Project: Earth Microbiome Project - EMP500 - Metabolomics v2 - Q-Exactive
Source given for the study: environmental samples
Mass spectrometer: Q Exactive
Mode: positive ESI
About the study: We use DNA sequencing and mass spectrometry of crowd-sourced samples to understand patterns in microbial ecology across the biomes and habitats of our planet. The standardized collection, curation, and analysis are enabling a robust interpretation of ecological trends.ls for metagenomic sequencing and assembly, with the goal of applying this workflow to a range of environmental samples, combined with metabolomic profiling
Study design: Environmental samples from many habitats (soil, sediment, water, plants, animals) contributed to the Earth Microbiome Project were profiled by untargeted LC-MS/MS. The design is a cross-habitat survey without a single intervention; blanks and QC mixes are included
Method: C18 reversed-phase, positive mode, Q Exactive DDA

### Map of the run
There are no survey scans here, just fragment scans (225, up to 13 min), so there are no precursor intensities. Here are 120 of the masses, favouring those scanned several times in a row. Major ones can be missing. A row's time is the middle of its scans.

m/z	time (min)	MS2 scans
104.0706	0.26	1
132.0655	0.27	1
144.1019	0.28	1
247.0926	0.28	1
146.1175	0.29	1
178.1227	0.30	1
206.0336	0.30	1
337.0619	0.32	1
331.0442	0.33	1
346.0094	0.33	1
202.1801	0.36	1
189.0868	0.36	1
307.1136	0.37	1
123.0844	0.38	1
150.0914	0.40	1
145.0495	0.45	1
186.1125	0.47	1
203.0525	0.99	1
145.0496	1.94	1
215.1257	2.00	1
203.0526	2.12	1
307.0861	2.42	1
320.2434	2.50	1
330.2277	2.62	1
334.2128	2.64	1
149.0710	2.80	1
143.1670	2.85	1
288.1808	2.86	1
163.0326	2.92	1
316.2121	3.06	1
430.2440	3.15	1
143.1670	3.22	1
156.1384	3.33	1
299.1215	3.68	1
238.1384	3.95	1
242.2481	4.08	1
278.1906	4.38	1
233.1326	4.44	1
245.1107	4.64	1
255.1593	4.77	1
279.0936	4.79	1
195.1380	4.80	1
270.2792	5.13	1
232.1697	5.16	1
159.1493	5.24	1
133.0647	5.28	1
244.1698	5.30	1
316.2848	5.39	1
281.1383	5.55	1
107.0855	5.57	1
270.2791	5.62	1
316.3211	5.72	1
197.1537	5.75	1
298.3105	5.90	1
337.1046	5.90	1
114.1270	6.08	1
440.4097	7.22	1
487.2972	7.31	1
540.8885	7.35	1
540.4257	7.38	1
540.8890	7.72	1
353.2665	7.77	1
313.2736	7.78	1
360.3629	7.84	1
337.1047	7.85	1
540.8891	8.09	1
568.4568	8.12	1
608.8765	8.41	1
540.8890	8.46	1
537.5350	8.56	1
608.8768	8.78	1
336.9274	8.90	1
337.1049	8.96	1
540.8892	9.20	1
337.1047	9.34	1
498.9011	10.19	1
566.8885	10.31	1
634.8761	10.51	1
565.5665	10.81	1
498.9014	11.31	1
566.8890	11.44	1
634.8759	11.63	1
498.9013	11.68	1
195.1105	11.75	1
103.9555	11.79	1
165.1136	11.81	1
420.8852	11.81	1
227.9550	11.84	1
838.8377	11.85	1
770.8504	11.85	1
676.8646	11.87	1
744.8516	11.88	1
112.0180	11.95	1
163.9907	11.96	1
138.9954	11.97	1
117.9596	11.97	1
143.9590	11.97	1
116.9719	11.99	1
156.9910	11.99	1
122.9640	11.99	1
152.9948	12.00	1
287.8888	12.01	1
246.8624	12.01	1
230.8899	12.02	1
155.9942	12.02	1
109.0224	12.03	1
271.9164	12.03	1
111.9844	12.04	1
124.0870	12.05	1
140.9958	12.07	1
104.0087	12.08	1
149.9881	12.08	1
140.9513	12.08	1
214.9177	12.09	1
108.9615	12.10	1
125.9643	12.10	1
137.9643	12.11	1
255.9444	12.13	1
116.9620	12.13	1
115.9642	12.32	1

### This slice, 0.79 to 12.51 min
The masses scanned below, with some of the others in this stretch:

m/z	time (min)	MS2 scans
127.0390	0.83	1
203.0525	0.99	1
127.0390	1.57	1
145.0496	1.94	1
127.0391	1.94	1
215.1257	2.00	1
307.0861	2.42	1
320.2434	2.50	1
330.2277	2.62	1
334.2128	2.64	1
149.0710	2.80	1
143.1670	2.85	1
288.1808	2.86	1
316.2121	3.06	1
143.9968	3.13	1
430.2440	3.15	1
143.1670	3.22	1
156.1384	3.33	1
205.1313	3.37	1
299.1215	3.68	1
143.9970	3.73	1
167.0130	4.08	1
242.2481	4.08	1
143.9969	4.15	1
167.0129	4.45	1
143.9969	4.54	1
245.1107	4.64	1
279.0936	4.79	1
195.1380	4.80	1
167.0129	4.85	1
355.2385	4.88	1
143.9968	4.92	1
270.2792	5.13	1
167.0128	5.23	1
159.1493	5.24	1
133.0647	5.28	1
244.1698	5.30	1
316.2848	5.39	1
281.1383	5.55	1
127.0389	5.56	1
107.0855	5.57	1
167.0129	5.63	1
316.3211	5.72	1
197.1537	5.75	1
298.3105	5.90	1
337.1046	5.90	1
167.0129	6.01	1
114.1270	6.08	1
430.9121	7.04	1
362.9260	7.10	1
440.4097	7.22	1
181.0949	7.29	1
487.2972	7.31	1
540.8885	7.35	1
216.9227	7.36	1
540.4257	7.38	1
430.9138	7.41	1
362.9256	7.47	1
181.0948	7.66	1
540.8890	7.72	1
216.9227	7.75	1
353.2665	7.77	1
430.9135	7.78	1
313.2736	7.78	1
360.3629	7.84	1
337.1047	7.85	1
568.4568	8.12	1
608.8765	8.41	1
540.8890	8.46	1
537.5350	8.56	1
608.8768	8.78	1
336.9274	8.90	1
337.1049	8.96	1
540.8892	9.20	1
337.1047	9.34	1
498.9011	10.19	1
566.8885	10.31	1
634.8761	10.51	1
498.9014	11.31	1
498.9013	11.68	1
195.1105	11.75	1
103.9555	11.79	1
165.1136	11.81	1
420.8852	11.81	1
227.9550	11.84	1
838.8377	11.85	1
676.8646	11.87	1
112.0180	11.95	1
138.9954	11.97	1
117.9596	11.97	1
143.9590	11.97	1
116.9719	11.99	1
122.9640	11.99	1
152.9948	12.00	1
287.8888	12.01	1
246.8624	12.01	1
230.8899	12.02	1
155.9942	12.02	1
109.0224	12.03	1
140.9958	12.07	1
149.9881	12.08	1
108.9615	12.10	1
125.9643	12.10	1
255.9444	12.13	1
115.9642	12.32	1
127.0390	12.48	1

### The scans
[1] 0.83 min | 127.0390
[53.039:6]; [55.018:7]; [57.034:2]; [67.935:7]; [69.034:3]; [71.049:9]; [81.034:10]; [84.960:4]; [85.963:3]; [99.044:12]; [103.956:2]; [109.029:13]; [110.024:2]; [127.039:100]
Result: Composition C6H7O3+; not identified further.
Assigned peaks:
- 127.039: C6H7O3+ (precursor)
- 109.029: C6H5O2+ (H2O lost)
- 99.044: C5H7O2+ (CO lost)
- 81.034: C5H5O+ (CH2O2 lost)
- 71.049: C4H7O+ (C2O2 lost)
- 69.034: C4H5O+ (C2H2O2 lost)
- 57.034: C3H5O+ (C3H2O2 lost)
- 55.018: C3H3O+ (C3H4O2 lost)
- 53.039: C4H5+ (C2H2O3 lost)

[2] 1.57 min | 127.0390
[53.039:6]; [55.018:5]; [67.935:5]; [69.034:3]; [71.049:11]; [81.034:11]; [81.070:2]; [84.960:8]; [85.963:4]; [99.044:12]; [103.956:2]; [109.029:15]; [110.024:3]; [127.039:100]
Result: Composition C6H7O3+; not identified further.
Assigned peaks:
- 127.039: C6H7O3+ (precursor)
- 109.029: C6H5O2+ (H2O lost)
- 99.044: C5H7O2+ (CO lost)
- 81.034: C5H5O+ (CH2O2 lost)
- 71.049: C4H7O+ (C2O2 lost)
- 69.034: C4H5O+ (C2H2O2 lost)
- 55.018: C3H3O+ (C3H4O2 lost)
- 53.039: C4H5+ (C2H2O3 lost)

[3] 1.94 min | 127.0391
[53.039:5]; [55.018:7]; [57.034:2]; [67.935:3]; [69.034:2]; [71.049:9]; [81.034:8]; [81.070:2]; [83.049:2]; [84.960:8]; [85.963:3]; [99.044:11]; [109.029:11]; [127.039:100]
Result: Composition C6H7O3+; not identified further.
Assigned peaks:
- 127.039: C6H7O3+ (precursor)
- 109.029: C6H5O2+ (H2O lost)
- 99.044: C5H7O2+ (CO lost)
- 83.049: C5H7O+ (CO2 lost)
- 81.034: C5H5O+ (CH2O2 lost)
- 71.049: C4H7O+ (C2O2 lost)
- 69.034: C4H5O+ (C2H2O2 lost)
- 57.034: C3H5O+ (C3H2O2 lost)
- 55.018: C3H3O+ (C3H4O2 lost)
- 53.039: C4H5+ (C2H2O3 lost)

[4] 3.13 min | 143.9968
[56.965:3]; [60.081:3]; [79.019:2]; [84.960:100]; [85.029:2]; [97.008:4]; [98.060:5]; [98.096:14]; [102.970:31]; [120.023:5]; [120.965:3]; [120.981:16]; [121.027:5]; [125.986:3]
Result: Reads as inorganic or metal-containing ion.

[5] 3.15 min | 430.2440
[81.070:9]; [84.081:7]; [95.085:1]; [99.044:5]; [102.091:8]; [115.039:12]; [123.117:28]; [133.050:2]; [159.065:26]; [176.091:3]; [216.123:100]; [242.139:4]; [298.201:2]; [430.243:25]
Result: [M+H]+ of C21H35NO8, probably COC(=O)CCC(=O)OCCN1C(C)(C)CC(OC(=O)CCC(=O)OC)CC1(C)C. Class: Carboxylic acids and derivatives.
Assigned peaks:
- 430.243: C21H36NO8+ (precursor)
- 216.123: C10H18NO4+
- 159.065: C7H11O4+
- 123.117: C9H15+
- 115.039: C5H7O3+
- 102.091: C5H12NO+
- 99.044: C5H7O2+
- 84.081: C5H10N+ tetrahydropyridinium (piperidine type)
- 81.070: C6H9+
Candidates for C21H35NO8 [M+H]+, with the chance of each:
- 78% COC(=O)CCC(=O)OCCN1C(C)(C)CC(OC(=O)CCC(=O)OC)CC1(C)C
- 22% none of these

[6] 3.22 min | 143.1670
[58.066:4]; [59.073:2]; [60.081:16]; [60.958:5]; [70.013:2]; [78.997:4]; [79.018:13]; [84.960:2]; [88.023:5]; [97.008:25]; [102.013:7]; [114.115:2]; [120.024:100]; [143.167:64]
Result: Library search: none. Formula: undetermined.

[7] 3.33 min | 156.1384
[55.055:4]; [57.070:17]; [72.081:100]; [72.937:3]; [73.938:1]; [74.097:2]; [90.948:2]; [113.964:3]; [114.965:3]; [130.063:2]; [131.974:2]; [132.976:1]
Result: C9H18NO+; most likely C9H17NO as [M+H]+. No structure assigned.
Assigned peaks:
- 72.081: C4H10N+ (C5H8O lost)
- 57.070: C4H9+ (C5H9NO lost)

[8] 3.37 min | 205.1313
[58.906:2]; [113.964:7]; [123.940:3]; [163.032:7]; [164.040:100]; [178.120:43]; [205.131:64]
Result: Best ion formula, uncertain: C10H18N2NaO+.

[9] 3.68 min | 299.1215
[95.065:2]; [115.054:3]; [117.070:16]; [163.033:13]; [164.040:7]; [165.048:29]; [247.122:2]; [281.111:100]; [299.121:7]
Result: Tentatively Cc1ccc2nc(SCC(C)(O)c3ccccc3)[nH]c2c1 (C17H18N2OS, [M+H]+).
Assigned peaks:
- 299.121: C17H19N2OS+ (precursor)
- 281.111: C17H17N2S+ (H2O lost)
- 165.048: C8H9N2S+
- 163.033: C8H7N2S+
- 117.070: C9H9+
Candidates for C17H18N2OS [M+H]+, with the chance of each:
- 62% Cc1ccc2nc(SCC(C)(O)c3ccccc3)[nH]c2c1
- 38% none of these

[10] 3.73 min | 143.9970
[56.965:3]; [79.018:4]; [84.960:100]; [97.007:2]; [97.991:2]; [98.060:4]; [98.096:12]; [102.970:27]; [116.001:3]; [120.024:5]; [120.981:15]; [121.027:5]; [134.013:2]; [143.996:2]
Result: Probably not a sample metabolite as such: calcium adduct ion, CaC3H6NO3+.

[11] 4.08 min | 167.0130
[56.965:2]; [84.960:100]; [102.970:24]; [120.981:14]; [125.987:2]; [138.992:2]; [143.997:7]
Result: Reads as inorganic or metal-containing ion.

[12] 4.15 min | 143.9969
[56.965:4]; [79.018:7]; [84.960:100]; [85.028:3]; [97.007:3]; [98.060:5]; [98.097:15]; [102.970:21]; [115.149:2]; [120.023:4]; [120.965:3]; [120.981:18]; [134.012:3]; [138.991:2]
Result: Probably not a sample metabolite as such: calcium adduct ion, CaC3H6NO3+.

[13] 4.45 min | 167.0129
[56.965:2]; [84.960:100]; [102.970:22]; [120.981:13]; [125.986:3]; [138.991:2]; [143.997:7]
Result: Reads as inorganic or metal-containing ion.

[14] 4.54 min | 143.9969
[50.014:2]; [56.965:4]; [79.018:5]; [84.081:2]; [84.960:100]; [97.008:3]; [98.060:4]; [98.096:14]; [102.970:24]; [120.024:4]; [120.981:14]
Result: Reads as inorganic or metal-containing ion.

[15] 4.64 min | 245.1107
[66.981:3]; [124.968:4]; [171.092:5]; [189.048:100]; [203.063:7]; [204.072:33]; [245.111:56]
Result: Best ion formula, uncertain: C14H17N2S+. A better scan would help confirm this.
Assigned peaks:
- 245.111: C14H17N2S+ (precursor)
- 204.072: C11H12N2S+•
- 203.063: C11H11N2S+ (C3H6 lost)
- 189.048: C10H9N2S+ (C4H8 lost)
- 171.092: C11H11N2+ (C3H6S lost)

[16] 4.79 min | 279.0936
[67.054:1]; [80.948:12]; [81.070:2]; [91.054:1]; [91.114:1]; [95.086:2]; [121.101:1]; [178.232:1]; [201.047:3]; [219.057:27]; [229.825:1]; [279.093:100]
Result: Best ion formula, uncertain: C18H16OP+.

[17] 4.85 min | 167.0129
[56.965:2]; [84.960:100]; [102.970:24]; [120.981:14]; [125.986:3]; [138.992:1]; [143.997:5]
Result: Reads as inorganic or metal-containing ion.

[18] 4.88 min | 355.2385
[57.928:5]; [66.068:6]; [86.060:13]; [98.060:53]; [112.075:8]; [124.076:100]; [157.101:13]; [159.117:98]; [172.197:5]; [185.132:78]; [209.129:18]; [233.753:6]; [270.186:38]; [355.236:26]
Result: Best ion formula, uncertain: C22H31N2O2+.
Assigned peaks:
- 355.236: C22H31N2O2+ (precursor)
- 270.186: C18H24NO+ (C4H7NO lost)
- 209.129: C11H17N2O2+
- 185.132: C14H17+
- 159.117: C12H15+
- 157.101: C12H13+
- 124.076: C7H10NO+
- 112.075: C6H10NO+
- 98.060: C5H8NO+
- 86.060: C4H8NO+

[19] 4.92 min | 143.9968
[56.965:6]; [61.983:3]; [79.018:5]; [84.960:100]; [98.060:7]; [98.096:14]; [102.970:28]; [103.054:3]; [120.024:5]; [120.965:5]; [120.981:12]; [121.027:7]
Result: Reads as inorganic or metal-containing ion.

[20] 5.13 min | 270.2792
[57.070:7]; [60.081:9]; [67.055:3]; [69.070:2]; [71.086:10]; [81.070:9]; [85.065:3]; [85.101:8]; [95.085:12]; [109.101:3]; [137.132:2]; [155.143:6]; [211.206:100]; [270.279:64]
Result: Tentatively trimethyl(5-oxotetradecyl)azanium, CCCCCCCCCC(=O)CCCC[N+](C)(C)C (C17H36NO, [M]+).
Assigned peaks:
- 270.279: C17H36NO+ (precursor)
- 211.206: C14H27O+ (C3H9N lost)
- 155.143: C10H19O+
- 95.085: C7H11+
- 85.101: C6H13+
- 81.070: C6H9+
- 71.086: C5H11+
- 60.081: C3H10N+
- 57.070: C4H9+
Candidates for C17H36NO [M]+, with the chance of each:
- 55% trimethyl(5-oxotetradecyl)azanium, CCCCCCCCCC(=O)CCCC[N+](C)(C)C
- 45% none of these

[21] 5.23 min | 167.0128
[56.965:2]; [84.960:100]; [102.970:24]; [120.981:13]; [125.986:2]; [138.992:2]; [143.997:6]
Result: Reads as inorganic or metal-containing ion.

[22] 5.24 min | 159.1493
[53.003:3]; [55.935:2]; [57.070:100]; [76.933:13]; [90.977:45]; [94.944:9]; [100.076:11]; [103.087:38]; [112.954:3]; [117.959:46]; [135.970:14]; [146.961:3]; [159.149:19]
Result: [M+H]+ of C8H18N2O, probably N-Nitrosodibutylamine (NDBA), CCCCN(CCCC)N=O.
Assigned peaks:
- 159.149: C8H19N2O+ (precursor)
- 103.087: C4H11N2O+ (C4H8 lost)
- 100.076: C5H10NO+ (C3H9N lost)
- 57.070: C4H9+
Candidates for C8H18N2O [M+H]+, with the chance of each:
- 72% N-Nitrosodibutylamine (NDBA), CCCCN(CCCC)N=O
- 9% N,N-bis(2-methylpropyl)nitrous amide, CC(C)CN(CC(C)C)N=O
- 19% none of these

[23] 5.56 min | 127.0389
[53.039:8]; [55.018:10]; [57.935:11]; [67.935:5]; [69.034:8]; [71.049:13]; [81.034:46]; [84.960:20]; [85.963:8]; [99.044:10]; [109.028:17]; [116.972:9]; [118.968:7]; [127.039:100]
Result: Composition C6H7O3+; not identified further.
Assigned peaks:
- 127.039: C6H7O3+ (precursor)
- 109.028: C6H5O2+ (H2O lost)
- 99.044: C5H7O2+ (CO lost)
- 81.034: C5H5O+ (CH2O2 lost)
- 71.049: C4H7O+ (C2O2 lost)
- 69.034: C4H5O+ (C2H2O2 lost)
- 55.018: C3H3O+ (C3H4O2 lost)
- 53.039: C4H5+ (C2H2O3 lost)

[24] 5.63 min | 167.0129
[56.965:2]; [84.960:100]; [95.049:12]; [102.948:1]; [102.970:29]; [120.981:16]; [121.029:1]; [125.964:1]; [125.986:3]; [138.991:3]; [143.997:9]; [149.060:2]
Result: Reads as inorganic or metal-containing ion.

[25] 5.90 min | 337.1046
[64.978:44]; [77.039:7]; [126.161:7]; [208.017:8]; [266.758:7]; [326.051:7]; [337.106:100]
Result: Best ion formula, uncertain: C18H18NaO5+. A better scan would help confirm this.

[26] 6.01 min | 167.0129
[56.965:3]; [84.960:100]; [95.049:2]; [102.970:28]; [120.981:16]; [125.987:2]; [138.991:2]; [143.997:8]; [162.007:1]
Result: Reads as inorganic or metal-containing ion.

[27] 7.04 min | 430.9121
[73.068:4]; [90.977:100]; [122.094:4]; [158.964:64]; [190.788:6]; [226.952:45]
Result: Reads as salt cluster ion.

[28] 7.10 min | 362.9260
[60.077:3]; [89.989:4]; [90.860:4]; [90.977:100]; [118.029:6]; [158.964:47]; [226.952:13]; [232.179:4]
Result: Reads as salt cluster ion.

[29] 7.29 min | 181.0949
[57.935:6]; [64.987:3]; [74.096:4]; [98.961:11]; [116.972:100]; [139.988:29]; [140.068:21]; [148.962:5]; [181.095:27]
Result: Best ion formula, uncertain: C7H14N2NaO2+. Some main peaks are unassigned, so the spectrum may be mixed.

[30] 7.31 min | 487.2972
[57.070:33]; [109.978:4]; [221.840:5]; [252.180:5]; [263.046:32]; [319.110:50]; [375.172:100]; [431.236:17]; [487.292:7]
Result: Tentatively CC(C)(C)c1cc2c(c(C(C)(C)C)c1)OP(=O)(O)Oc1c(cc(C(C)(C)C)cc1C(C)(C)C)C2 (C29H43O4P, [M+H]+).
Assigned peaks:
- 487.292: C29H44O4P+ (precursor)
- 431.236: C25H36O4P+ (C4H8 lost)
- 375.172: C21H28O4P+
- 319.110: C17H20O4P+
- 263.046: C13H12O4P+
- 57.070: C4H9+
Candidates for C29H43O4P [M+H]+, with the chance of each:
- 53% CC(C)(C)c1cc2c(c(C(C)(C)C)c1)OP(=O)(O)Oc1c(cc(C(C)(C)C)cc1C(C)(C)C)C2
- 4% CC(C)(C)c1ccc2c(C(C)(C)C)c1Cc1c(C(C)(C)C)ccc(c1C(C)(C)C)OP(=O)(O)O2
- 4% COP1(=O)Oc2c(cc(C(C)(C)C)cc2C(C)(C)C)-c2cc(C(C)(C)C)cc(C(C)(C)C)c2O1
- 4% CC(C)(C)c1cc2c(c(C(C)(C)C)c1)Cc1c(cc(C(C)(C)C)cc1C(C)(C)C)OP(=O)(O)O2
- 35% none of these

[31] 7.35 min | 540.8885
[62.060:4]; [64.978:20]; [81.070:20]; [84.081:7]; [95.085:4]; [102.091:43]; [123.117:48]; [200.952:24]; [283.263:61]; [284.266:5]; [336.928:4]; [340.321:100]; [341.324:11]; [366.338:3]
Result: Reads as inorganic or metal-containing ion. A better scan would help confirm this.

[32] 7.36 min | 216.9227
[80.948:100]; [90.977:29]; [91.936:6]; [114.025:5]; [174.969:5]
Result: Reads as inorganic or metal-containing ion.

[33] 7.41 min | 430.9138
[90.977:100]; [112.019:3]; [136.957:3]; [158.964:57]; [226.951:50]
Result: Reads as salt cluster ion.

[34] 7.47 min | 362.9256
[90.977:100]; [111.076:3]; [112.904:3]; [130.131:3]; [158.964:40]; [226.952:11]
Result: Reads as salt cluster ion.

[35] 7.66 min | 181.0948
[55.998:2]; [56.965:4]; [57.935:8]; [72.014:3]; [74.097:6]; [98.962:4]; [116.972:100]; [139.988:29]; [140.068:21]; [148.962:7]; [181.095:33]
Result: Best ion formula, uncertain: C7H14N2NaO2+. Some main peaks are unassigned, so the spectrum may be mixed.

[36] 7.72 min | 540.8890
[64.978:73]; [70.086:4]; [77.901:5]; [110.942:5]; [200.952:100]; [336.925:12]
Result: Reads as inorganic or metal-containing ion.

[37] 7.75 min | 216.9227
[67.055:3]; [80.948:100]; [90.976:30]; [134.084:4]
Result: Reads as inorganic or metal-containing ion.

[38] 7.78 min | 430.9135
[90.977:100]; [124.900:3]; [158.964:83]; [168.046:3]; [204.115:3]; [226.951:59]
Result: Reads as salt cluster ion.

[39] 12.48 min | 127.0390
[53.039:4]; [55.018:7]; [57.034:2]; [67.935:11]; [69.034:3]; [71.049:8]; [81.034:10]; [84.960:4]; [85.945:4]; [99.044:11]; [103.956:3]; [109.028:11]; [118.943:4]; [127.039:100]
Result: Composition C6H7O3+; not identified further.
Assigned peaks:
- 127.039: C6H7O3+ (precursor)
- 109.028: C6H5O2+ (H2O lost)
- 99.044: C5H7O2+ (CO lost)
- 81.034: C5H5O+ (CH2O2 lost)
- 71.049: C4H7O+ (C2O2 lost)
- 69.034: C4H5O+ (C2H2O2 lost)
- 57.034: C3H5O+ (C3H2O2 lost)
- 55.018: C3H3O+ (C3H4O2 lost)
- 53.039: C4H5+ (C2H2O3 lost)

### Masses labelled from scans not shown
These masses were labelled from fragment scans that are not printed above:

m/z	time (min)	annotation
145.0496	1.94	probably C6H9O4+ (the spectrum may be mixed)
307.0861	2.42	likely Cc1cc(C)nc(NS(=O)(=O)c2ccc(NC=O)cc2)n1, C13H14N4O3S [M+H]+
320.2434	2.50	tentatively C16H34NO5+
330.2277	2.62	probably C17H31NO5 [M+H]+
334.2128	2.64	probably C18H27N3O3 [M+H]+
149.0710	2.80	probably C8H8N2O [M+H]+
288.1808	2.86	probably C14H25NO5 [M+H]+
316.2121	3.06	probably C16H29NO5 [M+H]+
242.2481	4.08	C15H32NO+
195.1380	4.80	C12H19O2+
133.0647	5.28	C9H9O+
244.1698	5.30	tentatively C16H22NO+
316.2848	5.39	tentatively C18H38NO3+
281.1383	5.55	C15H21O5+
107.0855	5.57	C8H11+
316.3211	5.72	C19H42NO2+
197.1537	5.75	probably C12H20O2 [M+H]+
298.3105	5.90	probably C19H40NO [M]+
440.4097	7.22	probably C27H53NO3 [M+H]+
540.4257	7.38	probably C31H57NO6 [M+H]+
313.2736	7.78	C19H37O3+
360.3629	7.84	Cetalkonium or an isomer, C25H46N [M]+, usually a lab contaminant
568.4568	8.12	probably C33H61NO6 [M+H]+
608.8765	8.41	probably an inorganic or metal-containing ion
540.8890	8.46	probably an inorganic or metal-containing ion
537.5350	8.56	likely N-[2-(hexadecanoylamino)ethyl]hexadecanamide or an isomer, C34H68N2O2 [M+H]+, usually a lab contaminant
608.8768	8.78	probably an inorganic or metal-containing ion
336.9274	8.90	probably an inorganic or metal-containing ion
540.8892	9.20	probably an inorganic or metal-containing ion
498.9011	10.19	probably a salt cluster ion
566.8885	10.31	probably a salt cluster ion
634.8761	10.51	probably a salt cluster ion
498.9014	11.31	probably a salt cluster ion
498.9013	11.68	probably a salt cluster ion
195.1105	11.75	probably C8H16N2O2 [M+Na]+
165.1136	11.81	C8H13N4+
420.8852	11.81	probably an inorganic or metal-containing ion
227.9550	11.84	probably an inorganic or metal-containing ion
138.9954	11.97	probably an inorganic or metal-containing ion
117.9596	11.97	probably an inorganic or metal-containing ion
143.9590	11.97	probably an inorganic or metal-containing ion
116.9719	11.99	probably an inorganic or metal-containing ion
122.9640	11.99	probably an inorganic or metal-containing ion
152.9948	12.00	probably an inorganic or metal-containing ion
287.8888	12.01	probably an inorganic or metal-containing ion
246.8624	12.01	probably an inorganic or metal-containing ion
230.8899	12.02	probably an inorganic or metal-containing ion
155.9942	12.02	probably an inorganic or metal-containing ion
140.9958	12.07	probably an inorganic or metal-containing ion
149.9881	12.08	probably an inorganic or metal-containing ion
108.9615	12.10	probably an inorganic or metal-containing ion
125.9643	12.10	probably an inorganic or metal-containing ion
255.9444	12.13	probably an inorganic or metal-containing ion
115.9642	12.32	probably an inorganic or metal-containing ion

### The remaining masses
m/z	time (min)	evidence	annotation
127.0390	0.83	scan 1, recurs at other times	C6H7O3+ (perhaps background, or a peak's tail)
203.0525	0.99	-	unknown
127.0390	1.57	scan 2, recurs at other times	C6H7O3+ (perhaps background, or a peak's tail)
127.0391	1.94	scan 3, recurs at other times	C6H7O3+ (perhaps background, or a peak's tail)
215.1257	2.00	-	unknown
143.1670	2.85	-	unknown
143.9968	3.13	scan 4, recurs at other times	probably an inorganic or metal-containing ion (perhaps background, or a peak's tail)
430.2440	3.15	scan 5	likely COC(=O)CCC(=O)OCCN1C(C)(C)CC(OC(=O)CCC(=O)OC)CC1(C)C, C21H35NO8 [M+H]+, usually a lab contaminant
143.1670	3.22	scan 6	unknown
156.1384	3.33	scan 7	probably C9H17NO [M+H]+
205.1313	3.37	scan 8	tentatively C10H18N2NaO+
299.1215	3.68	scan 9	tentatively Cc1ccc2nc(SCC(C)(O)c3ccccc3)[nH]c2c1, C17H18N2OS [M+H]+
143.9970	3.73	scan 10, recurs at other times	probably a calcium adduct ion (perhaps background, or a peak's tail)
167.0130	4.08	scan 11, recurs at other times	probably an inorganic or metal-containing ion (perhaps background, or a peak's tail)
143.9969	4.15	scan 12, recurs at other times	probably a calcium adduct ion (perhaps background, or a peak's tail)
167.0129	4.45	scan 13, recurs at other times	probably an inorganic or metal-containing ion (perhaps background, or a peak's tail)
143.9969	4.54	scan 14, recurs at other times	probably an inorganic or metal-containing ion (perhaps background, or a peak's tail)
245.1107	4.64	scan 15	tentatively C14H17N2S+
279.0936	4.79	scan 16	tentatively C18H16OP+
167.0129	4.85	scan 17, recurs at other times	probably an inorganic or metal-containing ion (perhaps background, or a peak's tail)
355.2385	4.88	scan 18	tentatively C22H31N2O2+
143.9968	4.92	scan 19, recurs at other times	probably an inorganic or metal-containing ion (perhaps background, or a peak's tail)
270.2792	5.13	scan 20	tentatively trimethyl(5-oxotetradecyl)azanium, C17H36NO [M]+, usually a lab contaminant
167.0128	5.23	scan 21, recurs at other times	probably an inorganic or metal-containing ion (perhaps background, or a peak's tail)
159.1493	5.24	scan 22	likely N-Nitrosodibutylamine (NDBA), C8H18N2O [M+H]+
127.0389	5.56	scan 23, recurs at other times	C6H7O3+ (perhaps background, or a peak's tail)
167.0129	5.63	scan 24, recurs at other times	probably an inorganic or metal-containing ion (perhaps background, or a peak's tail)
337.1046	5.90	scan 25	tentatively C18H18NaO5+
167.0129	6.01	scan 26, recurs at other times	probably an inorganic or metal-containing ion (perhaps background, or a peak's tail)
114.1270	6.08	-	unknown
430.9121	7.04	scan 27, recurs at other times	probably a salt cluster ion (perhaps background, or a peak's tail)
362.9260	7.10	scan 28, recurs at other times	probably a salt cluster ion (perhaps background, or a peak's tail)
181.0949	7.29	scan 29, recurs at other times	tentatively C7H14N2NaO2+ (the spectrum may be mixed) (perhaps background, or a peak's tail)
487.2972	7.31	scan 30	tentatively CC(C)(C)c1cc2c(c(C(C)(C)C)c1)OP(=O)(O)Oc1c(cc(C(C)(C)C)cc1C(C)(C)C)C2, C29H43O4P [M+H]+, usually a lab contaminant
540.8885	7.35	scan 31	probably an inorganic or metal-containing ion
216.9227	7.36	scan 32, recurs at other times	probably an inorganic or metal-containing ion (perhaps background, or a peak's tail)
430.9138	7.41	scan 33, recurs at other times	probably a salt cluster ion (perhaps background, or a peak's tail)
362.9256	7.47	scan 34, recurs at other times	probably a salt cluster ion (perhaps background, or a peak's tail)
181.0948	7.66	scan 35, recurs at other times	tentatively C7H14N2NaO2+ (the spectrum may be mixed) (perhaps background, or a peak's tail)
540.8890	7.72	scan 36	probably an inorganic or metal-containing ion
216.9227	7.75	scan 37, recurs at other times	probably an inorganic or metal-containing ion (perhaps background, or a peak's tail)
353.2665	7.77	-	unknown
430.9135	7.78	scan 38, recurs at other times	probably a salt cluster ion (perhaps background, or a peak's tail)
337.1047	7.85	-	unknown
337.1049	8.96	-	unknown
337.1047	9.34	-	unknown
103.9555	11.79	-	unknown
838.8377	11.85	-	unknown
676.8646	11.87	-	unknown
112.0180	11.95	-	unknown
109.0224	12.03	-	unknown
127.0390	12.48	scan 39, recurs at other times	C6H7O3+ (perhaps background, or a peak's tail)